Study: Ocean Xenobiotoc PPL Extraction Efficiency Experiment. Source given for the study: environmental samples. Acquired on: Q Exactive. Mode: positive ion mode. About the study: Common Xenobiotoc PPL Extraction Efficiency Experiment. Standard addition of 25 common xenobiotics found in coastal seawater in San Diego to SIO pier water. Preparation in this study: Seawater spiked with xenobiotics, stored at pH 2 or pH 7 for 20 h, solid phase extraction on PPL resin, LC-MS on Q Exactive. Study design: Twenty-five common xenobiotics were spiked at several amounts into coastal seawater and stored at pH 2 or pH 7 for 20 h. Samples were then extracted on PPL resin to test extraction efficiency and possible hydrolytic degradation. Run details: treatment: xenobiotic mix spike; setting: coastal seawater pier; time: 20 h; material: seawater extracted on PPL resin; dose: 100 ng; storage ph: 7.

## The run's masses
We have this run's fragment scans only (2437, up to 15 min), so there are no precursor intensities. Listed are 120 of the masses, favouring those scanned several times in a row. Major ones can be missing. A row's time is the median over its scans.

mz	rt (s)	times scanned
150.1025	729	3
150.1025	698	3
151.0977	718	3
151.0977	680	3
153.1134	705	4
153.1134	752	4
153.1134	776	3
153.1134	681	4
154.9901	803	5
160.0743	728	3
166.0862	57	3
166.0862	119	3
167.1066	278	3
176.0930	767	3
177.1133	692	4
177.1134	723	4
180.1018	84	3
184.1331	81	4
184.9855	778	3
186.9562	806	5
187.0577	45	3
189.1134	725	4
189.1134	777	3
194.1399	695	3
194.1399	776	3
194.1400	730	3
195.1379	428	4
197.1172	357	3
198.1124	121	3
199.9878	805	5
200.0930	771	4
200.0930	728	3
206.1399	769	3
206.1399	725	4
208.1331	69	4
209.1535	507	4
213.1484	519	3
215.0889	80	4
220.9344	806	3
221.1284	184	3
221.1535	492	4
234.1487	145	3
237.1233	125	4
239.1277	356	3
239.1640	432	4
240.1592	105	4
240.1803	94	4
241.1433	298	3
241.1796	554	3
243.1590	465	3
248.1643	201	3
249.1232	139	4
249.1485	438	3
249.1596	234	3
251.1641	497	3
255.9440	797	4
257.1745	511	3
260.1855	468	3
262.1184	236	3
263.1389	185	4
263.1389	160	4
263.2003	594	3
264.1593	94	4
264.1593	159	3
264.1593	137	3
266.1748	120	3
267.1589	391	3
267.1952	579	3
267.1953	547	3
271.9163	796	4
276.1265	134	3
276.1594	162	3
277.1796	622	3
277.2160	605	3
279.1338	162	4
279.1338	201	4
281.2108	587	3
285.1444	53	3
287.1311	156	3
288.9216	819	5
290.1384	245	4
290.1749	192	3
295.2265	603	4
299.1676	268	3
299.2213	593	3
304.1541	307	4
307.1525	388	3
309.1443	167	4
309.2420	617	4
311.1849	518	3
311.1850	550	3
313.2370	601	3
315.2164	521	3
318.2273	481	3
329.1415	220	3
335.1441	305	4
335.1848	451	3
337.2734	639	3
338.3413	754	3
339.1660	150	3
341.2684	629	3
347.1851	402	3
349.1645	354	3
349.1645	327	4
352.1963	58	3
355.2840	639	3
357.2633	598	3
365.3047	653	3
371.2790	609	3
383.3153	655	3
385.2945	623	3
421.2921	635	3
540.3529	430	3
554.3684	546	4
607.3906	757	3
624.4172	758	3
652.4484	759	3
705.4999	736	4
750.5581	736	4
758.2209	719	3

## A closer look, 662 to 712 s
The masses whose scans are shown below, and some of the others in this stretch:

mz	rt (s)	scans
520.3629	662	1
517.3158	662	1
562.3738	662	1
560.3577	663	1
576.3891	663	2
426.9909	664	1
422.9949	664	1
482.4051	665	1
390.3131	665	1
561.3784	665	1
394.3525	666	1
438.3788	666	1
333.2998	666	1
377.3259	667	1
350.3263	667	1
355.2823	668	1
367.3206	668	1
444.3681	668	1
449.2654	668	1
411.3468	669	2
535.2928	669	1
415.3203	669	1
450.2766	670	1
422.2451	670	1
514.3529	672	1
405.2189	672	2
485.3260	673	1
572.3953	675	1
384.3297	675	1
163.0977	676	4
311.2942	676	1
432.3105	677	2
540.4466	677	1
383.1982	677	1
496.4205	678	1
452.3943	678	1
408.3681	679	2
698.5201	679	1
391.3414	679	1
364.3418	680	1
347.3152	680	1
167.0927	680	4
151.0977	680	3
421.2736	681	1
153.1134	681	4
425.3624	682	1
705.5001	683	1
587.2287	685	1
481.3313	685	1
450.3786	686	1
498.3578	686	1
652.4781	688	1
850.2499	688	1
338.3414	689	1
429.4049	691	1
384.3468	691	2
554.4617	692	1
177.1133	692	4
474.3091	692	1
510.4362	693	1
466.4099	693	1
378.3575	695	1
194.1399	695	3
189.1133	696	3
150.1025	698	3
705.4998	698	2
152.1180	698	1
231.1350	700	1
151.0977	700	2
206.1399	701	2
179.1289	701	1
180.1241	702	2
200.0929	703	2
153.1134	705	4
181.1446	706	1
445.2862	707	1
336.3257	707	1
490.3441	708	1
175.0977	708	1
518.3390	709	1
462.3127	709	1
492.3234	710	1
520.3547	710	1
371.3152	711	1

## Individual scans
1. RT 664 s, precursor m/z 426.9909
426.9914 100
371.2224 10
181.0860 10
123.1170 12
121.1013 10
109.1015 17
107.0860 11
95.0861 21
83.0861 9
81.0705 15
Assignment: Fragments with one fitting formula: 123.1170 C9H15+, 109.1015 C8H13+, 107.0860 C8H11+, 95.0861 C7H11+, 83.0861 C6H11+, 81.0705 C6H9+. Formula: undetermined. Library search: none.

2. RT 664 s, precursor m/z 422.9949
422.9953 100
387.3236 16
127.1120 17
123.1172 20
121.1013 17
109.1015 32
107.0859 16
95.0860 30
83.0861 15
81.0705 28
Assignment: Fragments with one fitting formula: 127.1120 C8H15O+, 123.1172 C9H15+, 109.1015 C8H13+, 107.0859 C8H11+, 95.0860 C7H11+, 83.0861 C6H11+, 81.0705 C6H9+. Tentative formulas, best first: C14H17BrClN2O6+, score 0.32. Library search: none.

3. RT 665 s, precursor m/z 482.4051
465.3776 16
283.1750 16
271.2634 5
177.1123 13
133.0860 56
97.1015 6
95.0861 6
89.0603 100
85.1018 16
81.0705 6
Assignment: C25H56NO7+; most likely C25H52O7 as [M+NH4]+. No structure assigned. (p = 0.95). Likely class: Organooxygen compounds.
Peak assignments:
81.0705 = C6H9+
85.1018 = C6H13+
95.0861 = C7H11+
97.1015 = C7H13+
283.1750 = C12H27O7+ (C13H29N lost)

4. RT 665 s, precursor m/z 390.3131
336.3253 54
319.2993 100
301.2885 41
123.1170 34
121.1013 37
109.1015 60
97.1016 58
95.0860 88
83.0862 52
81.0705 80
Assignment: Fragments with one fitting formula: 123.1170 C9H15+, 109.1015 C8H13+, 97.1016 C7H13+, 95.0860 C7H11+, 83.0862 C6H11+. Formula: undetermined. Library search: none.

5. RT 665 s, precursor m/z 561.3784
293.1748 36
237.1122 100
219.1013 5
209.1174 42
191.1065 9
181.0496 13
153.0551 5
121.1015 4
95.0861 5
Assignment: Tentative composition C33H53O7+. (p = 0.61).
Peak assignments:
95.0861 = C7H11+
153.0551 = C8H9O3+
181.0496 = C9H9O4+
191.1065 = C12H15O2+
209.1174 = C12H17O3+
219.1013 = C13H15O3+
237.1122 = C13H17O4+
293.1748 = C17H25O4+

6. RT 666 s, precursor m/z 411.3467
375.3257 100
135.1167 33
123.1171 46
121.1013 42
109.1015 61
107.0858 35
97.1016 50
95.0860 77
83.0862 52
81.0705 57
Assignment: C25H47O4+; most likely C25H46O4 as [M+H]+. No structure assigned. (p = 0.86).
Peak assignments:
81.0705 = C6H9+
83.0862 = C6H11+
95.0860 = C7H11+
97.1016 = C7H13+
107.0858 = C8H11+
109.1015 = C8H13+
123.1171 = C9H15+
135.1167 = C10H15+
375.3257 = C25H43O2+ (2 H2O lost)

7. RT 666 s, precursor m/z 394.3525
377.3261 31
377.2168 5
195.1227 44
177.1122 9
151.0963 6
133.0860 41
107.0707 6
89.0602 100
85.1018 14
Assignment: C21H48NO5+; most likely C21H44O5 as [M+NH4]+. No structure assigned. (p = 0.94). Likely class: Organooxygen compounds.
Ranked candidates for C21H44O5 [M+NH4]+:
0.13 2-[2-[2-(2-tridecoxyethoxy)ethoxy]ethoxy]ethanol, CCCCCCCCCCCCCOCCOCCOCCOCCO
0.06 2-[2-[2-(2-tridecan-7-yloxyethoxy)ethoxy]ethoxy]ethanol, CCCCCCC(CCCCCC)OCCOCCOCCOCCO
0.04 CCCCCCCCCCCC(C)OCCOCCOCCOCCO (in silico)
0.77 not listed
Peak assignments:
85.1018 = C6H13+
107.0707 = C4H11O3+
151.0963 = C6H15O4+
195.1227 = C8H19O5+ (C13H29N lost)
377.3261 = C21H45O5+ (NH3 lost)

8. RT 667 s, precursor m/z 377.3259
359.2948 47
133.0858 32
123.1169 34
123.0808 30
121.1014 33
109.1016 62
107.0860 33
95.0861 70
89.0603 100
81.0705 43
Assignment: Appears at about the same time as scan 7, and the two masses fit one molecule, C21H44O5, as [M+NH4]+ there and [M+H]+ here. So this ion is probably C21H45O5+.
Ranked candidates for C21H44O5 [M+H]+:
0.10 2-[2-[2-(2-tridecoxyethoxy)ethoxy]ethoxy]ethanol, CCCCCCCCCCCCCOCCOCCOCCOCCO
0.90 not listed
Peak assignments:
81.0705 = C6H9+
95.0861 = C7H11+
107.0860 = C8H11+
109.1016 = C8H13+
123.0808 = C8H11O+
123.1169 = C9H15+

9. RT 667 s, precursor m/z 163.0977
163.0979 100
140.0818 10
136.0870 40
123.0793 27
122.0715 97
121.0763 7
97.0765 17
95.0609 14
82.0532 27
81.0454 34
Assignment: Ion formula C8H11N4+; adduct and structure open. (p = 1.00).
Peak assignments:
81.0454 = C4H5N2+ (C4H6N2 lost)
95.0609 = C5H7N2+ (C3H4N2 lost)
97.0765 = C5H9N2+ (C3H2N2 lost)
121.0763 = C7H9N2+ (CH2N2 lost)
122.0715 = C6H8N3+ (C2H3N lost)
123.0793 = C6H9N3+•
136.0870 = C7H10N3+ (HCN lost)
163.0979 = precursor

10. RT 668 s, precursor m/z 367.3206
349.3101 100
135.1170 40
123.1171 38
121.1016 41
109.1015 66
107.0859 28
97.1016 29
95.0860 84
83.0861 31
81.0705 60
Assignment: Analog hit: FA 20:2 | [M+H]+ | delta +58.0419 | +C3H6O. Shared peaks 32, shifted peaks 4. That gives C23H42O3 ([M+H]+). The scaffold is a hypothesis.
Peak assignments:
81.0705 = C6H9+
83.0861 = C6H11+
95.0860 = C7H11+
97.1016 = C7H13+
107.0859 = C8H11+
109.1015 = C8H13+
123.1171 = C9H15+
135.1170 = C10H15+
349.3101 = C23H41O2+ (H2O lost)

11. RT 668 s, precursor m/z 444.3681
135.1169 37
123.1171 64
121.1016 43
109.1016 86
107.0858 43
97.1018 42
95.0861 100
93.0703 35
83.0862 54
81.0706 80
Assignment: C25H50NO5+; most likely C25H46O5 as [M+NH4]+. No structure assigned. (p = 0.96).
Peak assignments:
81.0706 = C6H9+
83.0862 = C6H11+
93.0703 = C7H9+
95.0861 = C7H11+
97.1018 = C7H13+
107.0858 = C8H11+
109.1016 = C8H13+
123.1171 = C9H15+
135.1169 = C10H15+

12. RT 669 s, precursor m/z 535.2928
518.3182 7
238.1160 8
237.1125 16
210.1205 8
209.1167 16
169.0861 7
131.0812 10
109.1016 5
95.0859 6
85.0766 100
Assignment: Fragments with one fitting formula: 95.0859 C7H11+, 85.0766 C4H9N2+. Formula: undetermined. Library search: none.

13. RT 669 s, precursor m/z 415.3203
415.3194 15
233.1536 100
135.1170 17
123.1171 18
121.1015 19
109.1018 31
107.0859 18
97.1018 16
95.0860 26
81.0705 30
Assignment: Ion formula C27H43O3+; adduct and structure open. (p = 0.97).
Peak assignments:
81.0705 = C6H9+
95.0860 = C7H11+
97.1018 = C7H13+
107.0859 = C8H11+
109.1018 = C8H13+
123.1171 = C9H15+
135.1170 = C10H15+
233.1536 = C15H21O2+ (C12H22O lost)
415.3194 = precursor

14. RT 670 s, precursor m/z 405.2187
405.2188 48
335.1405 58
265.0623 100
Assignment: C23H34O4P+; most likely C23H33O4P as [M+H]+. No structure assigned. (p = 0.80). Likely class: Organic phosphoric acids and derivatives.
Ranked candidates for C23H33O4P [M+H]+:
0.18 CCC(C)(C)c1ccc(OP(=O)(OC)Oc2ccc(C(C)(C)CC)cc2)cc1 (in silico)
0.82 not listed
Peak assignments:
265.0623 = C13H14O4P+ (C10H20 lost)
335.1405 = C18H24O4P+ (C5H10 lost)
405.2188 = precursor

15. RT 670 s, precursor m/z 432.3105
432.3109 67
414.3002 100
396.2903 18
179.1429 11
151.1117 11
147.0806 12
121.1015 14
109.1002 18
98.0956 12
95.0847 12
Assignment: Ion formula C26H42NO4+; adduct and structure open. (p = 1.00).
Peak assignments:
95.0847 = C7H11+
98.0956 = C6H12N+
147.0806 = C10H11O+
151.1117 = C10H15O+
179.1429 = C12H19O+
396.2903 = C26H38NO2+ (2 H2O lost)
414.3002 = C26H40NO3+ (H2O lost)
432.3109 = precursor

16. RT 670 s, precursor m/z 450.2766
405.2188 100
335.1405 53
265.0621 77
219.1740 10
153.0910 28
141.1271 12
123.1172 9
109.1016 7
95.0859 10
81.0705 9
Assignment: Losses from the precursor: C2H7N to 405.2188. Fragments with one fitting formula: 123.1172 C9H15+, 109.1016 C8H13+, 95.0859 C7H11+, 81.0705 C6H9+. Tentative formulas, best first: C25H41NO4P+, score 0.30. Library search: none.

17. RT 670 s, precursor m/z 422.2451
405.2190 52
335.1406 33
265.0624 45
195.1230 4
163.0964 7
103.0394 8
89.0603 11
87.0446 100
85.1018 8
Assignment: Elutes with scan 14, and the two masses fit one molecule, C23H33O4P, as [M+H]+ there and [M+NH4]+ here. So this ion is probably C23H37NO4P+.
Peak assignments:
85.1018 = C6H13+
265.0624 = C13H14O4P+ (C10H23N lost)
335.1406 = C18H24O4P+ (C5H13N lost)
405.2190 = C23H34O4P+ (NH3 lost)

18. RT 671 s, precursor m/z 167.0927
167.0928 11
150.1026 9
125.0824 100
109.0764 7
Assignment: C7H11N4O+; most likely C7H10N4O as [M+H]+. No structure assigned. (p = 0.94). Likely class: Organonitrogen compounds.
Ranked candidates for C7H10N4O [M+H]+:
0.06 CC(=O)Nc1nc(C)nc(C)n1 (in silico)
0.05 CC(=O)Nc1nnc(C)c(C)n1 (in silico)
0.04 N-[6-(methylamino)pyrimidin-4-yl]acetamide, CNc1cc(NC(C)=O)ncn1
0.85 not listed
Peak assignments:
109.0764 = C6H9N2+ (CH2N2O lost)
125.0824 = C5H9N4+ (C2H2O lost)
167.0928 = precursor

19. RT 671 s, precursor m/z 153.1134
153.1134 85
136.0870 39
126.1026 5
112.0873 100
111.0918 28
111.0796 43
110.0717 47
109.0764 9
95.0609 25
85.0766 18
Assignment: Ion formula C7H13N4+; adduct and structure open. (p = 1.00).
Peak assignments:
85.0766 = C4H9N2+ (C3H4N2 lost)
95.0609 = C5H7N2+ (C2H6N2 lost)
109.0764 = C6H9N2+ (CH4N2 lost)
110.0717 = C5H8N3+ (C2H5N lost)
111.0918 = C6H11N2+ (CH2N2 lost)
112.0873 = C5H10N3+ (C2H3N lost)
126.1026 = C6H12N3+ (HCN lost)
136.0870 = C7H10N3+ (NH3 lost)
153.1134 = precursor

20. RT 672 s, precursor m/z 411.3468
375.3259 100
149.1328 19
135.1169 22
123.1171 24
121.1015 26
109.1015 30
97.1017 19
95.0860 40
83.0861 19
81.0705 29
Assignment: Ion formula C25H47O4+; adduct and structure open. (p = 0.97). Likely class: Fatty Acyls.
Peak assignments:
81.0705 = C6H9+
83.0861 = C6H11+
95.0860 = C7H11+
97.1017 = C7H13+
109.1015 = C8H13+
123.1171 = C9H15+
135.1169 = C10H15+
149.1328 = C11H17+
375.3259 = C25H43O2+ (2 H2O lost)

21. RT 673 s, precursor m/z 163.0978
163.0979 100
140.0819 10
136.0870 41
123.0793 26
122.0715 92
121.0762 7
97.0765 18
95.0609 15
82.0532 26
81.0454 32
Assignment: Ion formula C8H11N4+; adduct and structure open. (p = 1.00).
Peak assignments:
81.0454 = C4H5N2+ (C4H6N2 lost)
95.0609 = C5H7N2+ (C3H4N2 lost)
97.0765 = C5H9N2+ (C3H2N2 lost)
121.0762 = C7H9N2+ (CH2N2 lost)
122.0715 = C6H8N3+ (C2H3N lost)
123.0793 = C6H9N3+•
136.0870 = C7H10N3+ (HCN lost)
163.0979 = precursor

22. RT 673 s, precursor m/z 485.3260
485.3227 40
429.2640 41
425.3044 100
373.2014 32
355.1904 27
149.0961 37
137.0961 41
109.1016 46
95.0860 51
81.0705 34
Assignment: Ion formula C30H45O5+; adduct and structure open. (p = 0.97).
Peak assignments:
81.0705 = C6H9+
95.0860 = C7H11+
109.1016 = C8H13+
137.0961 = C9H13O+
149.0961 = C10H13O+
355.1904 = C22H27O4+ (C8H18O lost)
373.2014 = C22H29O5+ (C8H16 lost)
425.3044 = C28H41O3+ (C2H4O2 lost)
429.2640 = C26H37O5+ (C4H8 lost)
485.3227 = precursor

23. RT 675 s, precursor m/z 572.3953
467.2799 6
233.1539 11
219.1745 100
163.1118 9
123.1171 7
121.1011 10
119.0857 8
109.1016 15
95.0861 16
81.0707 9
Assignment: C34H54NO6+; most likely C34H50O6 as [M+NH4]+. No structure assigned. This scan alone may not settle the call. (p = 0.82).
Peak assignments:
81.0707 = C6H9+
95.0861 = C7H11+
109.1016 = C8H13+
119.0857 = C9H11+
123.1171 = C9H15+
163.1118 = C11H15O+
219.1745 = C15H23O+
233.1539 = C15H21O2+

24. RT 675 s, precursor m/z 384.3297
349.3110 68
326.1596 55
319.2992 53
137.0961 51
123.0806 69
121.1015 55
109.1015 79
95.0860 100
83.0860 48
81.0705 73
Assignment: Fragments with one fitting formula: 137.0961 C9H13O+, 123.0806 C8H11O+, 109.1015 C8H13+, 95.0860 C7H11+, 83.0860 C6H11+, 81.0705 C6H9+. Tentative formulas, best first: C23H46NOS+, score 0.21. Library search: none.

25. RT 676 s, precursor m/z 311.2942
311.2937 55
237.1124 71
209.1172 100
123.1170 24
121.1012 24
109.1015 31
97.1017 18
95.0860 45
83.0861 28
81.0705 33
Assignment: Ion formula C20H39O2+; adduct and structure open. (p = 0.94).
Peak assignments:
81.0705 = C6H9+
83.0861 = C6H11+
95.0860 = C7H11+
97.1017 = C7H13+
109.1015 = C8H13+
123.1170 = C9H15+ (C11H24O2 lost)
311.2937 = precursor

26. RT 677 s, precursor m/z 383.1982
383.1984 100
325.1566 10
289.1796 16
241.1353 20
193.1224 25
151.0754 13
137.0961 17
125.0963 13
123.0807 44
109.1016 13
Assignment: Fragments with one fitting formula: 137.0961 C9H13O+, 125.0963 C8H13O+, 123.0807 C8H11O+, 109.1016 C8H13+. Tentative formulas, best first: C20H32O5P+, score 0.19. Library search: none.

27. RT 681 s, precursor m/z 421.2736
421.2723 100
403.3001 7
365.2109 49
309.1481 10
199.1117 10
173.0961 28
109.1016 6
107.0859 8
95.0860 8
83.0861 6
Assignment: Losses from the precursor: C4H8 to 365.2109. Tentative formulas, best first: C28H37O3+, score 0.89. Assuming C28H37O3+: assigned ions: 365.2109 C24H29O3+, 309.1481 C20H21O3+, 199.1117 C14H15O+, 173.0961 C12H13O+, 109.1016 C8H13+, 107.0859 C8H11+, 95.0860 C7H11+, 83.0861 C6H11+. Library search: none.

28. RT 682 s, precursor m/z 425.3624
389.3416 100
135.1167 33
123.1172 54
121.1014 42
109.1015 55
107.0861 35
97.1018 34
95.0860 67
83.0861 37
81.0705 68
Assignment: Ion formula C26H49O4+; adduct and structure open. May be an in-source fragment. (p = 0.98).
Peak assignments:
81.0705 = C6H9+
83.0861 = C6H11+
95.0860 = C7H11+
97.1018 = C7H13+
107.0861 = C8H11+
109.1015 = C8H13+
123.1172 = C9H15+
135.1167 = C10H15+
389.3416 = C26H45O2+ (2 H2O lost)

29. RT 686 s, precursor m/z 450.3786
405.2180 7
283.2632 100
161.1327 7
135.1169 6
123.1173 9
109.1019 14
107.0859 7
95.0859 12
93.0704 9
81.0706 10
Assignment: Fragments with one fitting formula: 161.1327 C12H17+, 135.1169 C10H15+, 123.1173 C9H15+, 107.0859 C8H11+, 95.0859 C7H11+, 93.0704 C7H9+. Tentative formulas, best first: C24H52NO6+, score 0.44. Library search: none.

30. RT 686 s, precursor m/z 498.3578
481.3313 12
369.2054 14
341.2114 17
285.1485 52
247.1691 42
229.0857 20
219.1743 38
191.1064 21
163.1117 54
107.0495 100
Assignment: Ion formula C31H48NO4+; adduct and structure open. (p = 0.99).
Peak assignments:
107.0495 = C7H7O+
163.1117 = C11H15O+
191.1064 = C12H15O2+
219.1743 = C15H23O+
229.0857 = C14H13O3+
247.1691 = C16H23O2+
285.1485 = C18H21O3+
341.2114 = C22H29O3+ (C9H19NO lost)
481.3313 = C31H45O4+ (NH3 lost)

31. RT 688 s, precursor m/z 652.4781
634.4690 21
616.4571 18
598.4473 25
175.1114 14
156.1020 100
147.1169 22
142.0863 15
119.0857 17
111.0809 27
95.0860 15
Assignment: Ion formula C37H66NO8+; adduct and structure open. (p = 0.97).
Peak assignments:
95.0860 = C7H11+
111.0809 = C7H11O+
119.0857 = C9H11+
142.0863 = C7H12NO2+
147.1169 = C11H15+
156.1020 = C8H14NO2+
175.1114 = C12H15O+
598.4473 = C37H60NO5+ (3 H2O lost)
616.4571 = C37H62NO6+ (2 H2O lost)
634.4690 = C37H64NO7+ (H2O lost)

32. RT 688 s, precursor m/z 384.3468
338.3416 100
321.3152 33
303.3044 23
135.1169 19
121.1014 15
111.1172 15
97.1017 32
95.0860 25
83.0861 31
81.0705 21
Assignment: C23H46NO3+; most likely C23H45NO3 as [M+H]+. No structure assigned. (p = 0.98).
Ranked candidates for C23H45NO3 [M+H]+:
0.14 23-amino-23-oxotricosanoic acid, NC(=O)CCCCCCCCCCCCCCCCCCCCCC(=O)O
0.86 not listed
Peak assignments:
81.0705 = C6H9+
83.0861 = C6H11+
95.0860 = C7H11+
97.1017 = C7H13+
111.1172 = C8H15+
135.1169 = C10H15+
303.3044 = C22H39+
321.3152 = C22H41O+ (CH5NO2 lost)
338.3416 = C22H44NO+ (CH2O2 lost)

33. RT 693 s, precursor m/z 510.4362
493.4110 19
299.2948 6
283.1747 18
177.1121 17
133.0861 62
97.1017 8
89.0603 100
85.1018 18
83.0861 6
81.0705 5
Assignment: C27H60NO7+; most likely C27H56O7 as [M+NH4]+. No structure assigned. (p = 0.96). Likely class: Organooxygen compounds.
Ranked candidates for C27H56O7 [M+NH4]+:
0.50 CCCCCCCCCCCCCCCOCCOCCOCCOCCOCCOCCO
0.50 not listed
Peak assignments:
81.0705 = C6H9+
83.0861 = C6H11+
85.1018 = C6H13+
97.1017 = C7H13+
283.1747 = C12H27O7+
493.4110 = C27H57O7+ (NH3 lost)

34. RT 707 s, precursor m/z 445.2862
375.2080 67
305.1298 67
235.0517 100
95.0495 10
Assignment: C27H42O3P+; most likely C27H41O3P as [M+H]+. No structure assigned. (p = 0.91). Likely class: Benzene and substituted derivatives.
Peak assignments:
235.0517 = C12H12O3P+
305.1298 = C17H22O3P+ (C10H20 lost)
375.2080 = C22H32O3P+ (C5H10 lost)

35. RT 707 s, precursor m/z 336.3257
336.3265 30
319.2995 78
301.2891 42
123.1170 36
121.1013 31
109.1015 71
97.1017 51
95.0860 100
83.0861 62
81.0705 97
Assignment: C22H42NO+; most likely C22H41NO as [M+H]+. No structure assigned. (p = 0.95).
Peak assignments:
81.0705 = C6H9+
83.0861 = C6H11+
95.0860 = C7H11+
97.1017 = C7H13+
109.1015 = C8H13+
123.1170 = C9H15+
301.2891 = C22H37+ (H2O + NH3 lost)
319.2995 = C22H39O+ (NH3 lost)
336.3265 = precursor

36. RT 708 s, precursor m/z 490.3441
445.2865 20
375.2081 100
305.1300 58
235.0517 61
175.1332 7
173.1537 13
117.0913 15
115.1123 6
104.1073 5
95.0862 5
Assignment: Tentative composition C29H49NO3P+. This ion alone may not settle the call. (p = 0.50).
Peak assignments:
95.0862 = C7H11+
235.0517 = C12H12O3P+
305.1300 = C17H22O3P+ (C12H27N lost)
375.2081 = C22H32O3P+ (C7H17N lost)
445.2865 = C27H42O3P+ (C2H7N lost)

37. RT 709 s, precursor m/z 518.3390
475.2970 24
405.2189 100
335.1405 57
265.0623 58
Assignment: Tentative formulas, best first: C30H49NO4P+, score 0.41. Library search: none.

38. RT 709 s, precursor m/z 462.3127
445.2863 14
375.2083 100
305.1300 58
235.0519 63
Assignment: Comes out with scan 34, and the two masses fit one molecule, C27H41O3P, as [M+H]+ there and [M+NH4]+ here. So this ion is probably C27H45NO3P+.
Peak assignments:
235.0519 = C12H12O3P+
305.1300 = C17H22O3P+ (C10H23N lost)
375.2083 = C22H32O3P+ (C5H13N lost)
445.2863 = C27H42O3P+ (NH3 lost)

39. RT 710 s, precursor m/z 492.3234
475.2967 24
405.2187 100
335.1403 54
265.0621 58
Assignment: Tentative composition C28H47NO4P+. This ion alone may not settle the call. (p = 0.83).
Peak assignments:
265.0621 = C13H14O4P+
335.1403 = C18H24O4P+ (C10H23N lost)
405.2187 = C23H34O4P+ (C5H13N lost)
475.2967 = C28H44O4P+ (NH3 lost)

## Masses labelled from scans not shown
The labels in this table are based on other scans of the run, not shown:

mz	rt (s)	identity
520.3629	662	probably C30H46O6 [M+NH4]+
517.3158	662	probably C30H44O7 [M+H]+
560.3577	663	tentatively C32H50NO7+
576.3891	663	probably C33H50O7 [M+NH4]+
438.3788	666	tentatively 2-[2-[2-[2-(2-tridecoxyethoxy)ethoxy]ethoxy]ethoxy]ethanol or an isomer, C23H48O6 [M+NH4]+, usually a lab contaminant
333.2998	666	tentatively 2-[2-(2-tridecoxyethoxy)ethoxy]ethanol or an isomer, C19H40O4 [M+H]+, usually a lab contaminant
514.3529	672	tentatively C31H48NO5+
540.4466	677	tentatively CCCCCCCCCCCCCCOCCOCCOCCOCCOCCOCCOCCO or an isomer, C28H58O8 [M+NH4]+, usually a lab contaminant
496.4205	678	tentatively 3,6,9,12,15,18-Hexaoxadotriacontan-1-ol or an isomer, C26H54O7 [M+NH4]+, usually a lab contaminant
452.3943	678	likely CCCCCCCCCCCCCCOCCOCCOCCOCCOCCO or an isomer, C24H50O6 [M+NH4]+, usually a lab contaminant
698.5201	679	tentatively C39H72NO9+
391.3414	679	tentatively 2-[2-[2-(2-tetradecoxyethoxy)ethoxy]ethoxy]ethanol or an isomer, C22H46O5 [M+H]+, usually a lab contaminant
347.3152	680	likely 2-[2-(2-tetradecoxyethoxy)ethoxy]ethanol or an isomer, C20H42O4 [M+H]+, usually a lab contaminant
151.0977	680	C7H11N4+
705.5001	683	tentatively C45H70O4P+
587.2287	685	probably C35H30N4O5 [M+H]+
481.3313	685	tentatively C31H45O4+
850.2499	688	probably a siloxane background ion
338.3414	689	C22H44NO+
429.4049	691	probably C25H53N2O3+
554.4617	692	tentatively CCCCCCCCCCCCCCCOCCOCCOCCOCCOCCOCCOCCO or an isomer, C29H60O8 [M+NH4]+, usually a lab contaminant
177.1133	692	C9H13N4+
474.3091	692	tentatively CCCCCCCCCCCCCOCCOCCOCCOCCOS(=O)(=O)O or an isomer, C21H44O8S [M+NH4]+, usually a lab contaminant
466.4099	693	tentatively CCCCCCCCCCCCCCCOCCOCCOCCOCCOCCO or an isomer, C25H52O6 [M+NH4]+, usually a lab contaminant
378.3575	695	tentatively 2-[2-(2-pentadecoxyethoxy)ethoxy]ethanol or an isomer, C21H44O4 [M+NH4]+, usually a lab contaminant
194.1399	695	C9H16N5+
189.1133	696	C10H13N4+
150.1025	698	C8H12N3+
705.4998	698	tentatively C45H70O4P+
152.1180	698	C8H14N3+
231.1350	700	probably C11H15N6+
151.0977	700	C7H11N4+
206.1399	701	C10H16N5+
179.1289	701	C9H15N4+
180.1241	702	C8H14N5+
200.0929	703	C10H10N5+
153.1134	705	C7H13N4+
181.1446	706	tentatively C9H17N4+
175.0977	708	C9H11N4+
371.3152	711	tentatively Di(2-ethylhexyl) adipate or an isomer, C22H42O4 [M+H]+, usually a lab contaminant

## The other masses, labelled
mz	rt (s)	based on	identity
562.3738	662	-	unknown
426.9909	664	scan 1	unknown
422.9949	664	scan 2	unknown
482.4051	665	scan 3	probably C25H52O7 [M+NH4]+
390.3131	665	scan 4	unknown
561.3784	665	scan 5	tentatively C33H53O7+
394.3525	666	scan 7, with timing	probably [M+NH4]+ of the molecule that gives 377.3259 (C21H44O5)
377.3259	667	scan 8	probably C21H44O5 [M+H]+
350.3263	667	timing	probably [M+NH4]+ of the molecule that gives 333.2998 (tentatively 2-[2-(2-tridecoxyethoxy)ethoxy]ethanol or an isomer), usually a lab contaminant
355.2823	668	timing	probably [M+Na]+ of the molecule that gives 333.2998 (tentatively 2-[2-(2-tridecoxyethoxy)ethoxy]ethanol or an isomer), usually a lab contaminant
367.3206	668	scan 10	probably C23H42O3 [M+H]+
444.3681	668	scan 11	probably C25H46O5 [M+NH4]+
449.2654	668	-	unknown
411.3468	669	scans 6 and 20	probably C25H46O4 [M+H]+
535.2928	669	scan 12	unknown
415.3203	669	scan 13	C27H43O3+
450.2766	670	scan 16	unknown
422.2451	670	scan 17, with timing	probably [M+NH4]+ of the molecule that gives 405.2189 (C23H33O4P)
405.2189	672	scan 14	probably C23H33O4P [M+H]+
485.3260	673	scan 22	C30H45O5+
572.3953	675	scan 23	probably C34H50O6 [M+NH4]+
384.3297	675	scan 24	unknown
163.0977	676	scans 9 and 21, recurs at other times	C8H11N4+ (perhaps background, or a peak's tail)
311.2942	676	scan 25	C20H39O2+
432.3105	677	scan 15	C26H42NO4+
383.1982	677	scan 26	unknown
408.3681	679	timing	probably [M+NH4]+ of the molecule that gives 391.3414 (C22H46O5), usually a lab contaminant
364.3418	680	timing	probably [M+NH4]+ of the molecule that gives 347.3152 (likely 2-[2-(2-tetradecoxyethoxy)ethoxy]ethanol or an isomer), usually a lab contaminant
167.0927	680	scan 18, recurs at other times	probably C7H10N4O [M+H]+ (perhaps background, or a peak's tail)
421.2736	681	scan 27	unknown
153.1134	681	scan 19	C7H13N4+
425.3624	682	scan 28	C26H49O4+
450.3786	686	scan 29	unknown
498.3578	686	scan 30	C31H48NO4+
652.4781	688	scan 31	C37H66NO8+
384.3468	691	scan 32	probably C23H45NO3 [M+H]+
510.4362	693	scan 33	probably C27H56O7 [M+NH4]+, in a PEG-type series, so probably a contaminant
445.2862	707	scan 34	probably C27H41O3P [M+H]+
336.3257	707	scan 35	probably C22H41NO [M+H]+
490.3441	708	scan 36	tentatively C29H49NO3P+
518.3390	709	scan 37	unknown
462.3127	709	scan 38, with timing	probably [M+NH4]+ of the molecule that gives 445.2862 (C27H41O3P)
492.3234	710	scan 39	tentatively C28H47NO4P+
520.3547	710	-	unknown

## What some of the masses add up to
- At 666 s, 3 masses probably come from one molecule, tentatively 2-[2-(2-tridecoxyethoxy)ethoxy]ethanol or an isomer (C19H40O4), usually a lab contaminant: 333.2998 [M+H]+, 355.2823 [M+Na]+ and 350.3263 [M+NH4]+.
- At 667 s, 2 masses probably come from one molecule, C21H44O5: 377.3259 [M+H]+ and 394.3525 [M+NH4]+.
- At 672 s, 2 masses probably come from one molecule, C23H33O4P: 405.2189 [M+H]+ and 422.2451 [M+NH4]+.
- At 679 s, 2 masses probably come from one molecule, tentatively 2-[2-[2-(2-tetradecoxyethoxy)ethoxy]ethoxy]ethanol or an isomer (C22H46O5), usually a lab contaminant: 391.3414 [M+H]+ and 408.3681 [M+NH4]+.
- At 680 s, 2 masses probably come from one molecule, likely 2-[2-(2-tetradecoxyethoxy)ethoxy]ethanol or an isomer (C20H42O4), usually a lab contaminant: 347.3152 [M+H]+ and 364.3418 [M+NH4]+.
- At 707 s, 2 masses probably come from one molecule, C27H41O3P: 445.2862 [M+H]+ and 462.3127 [M+NH4]+.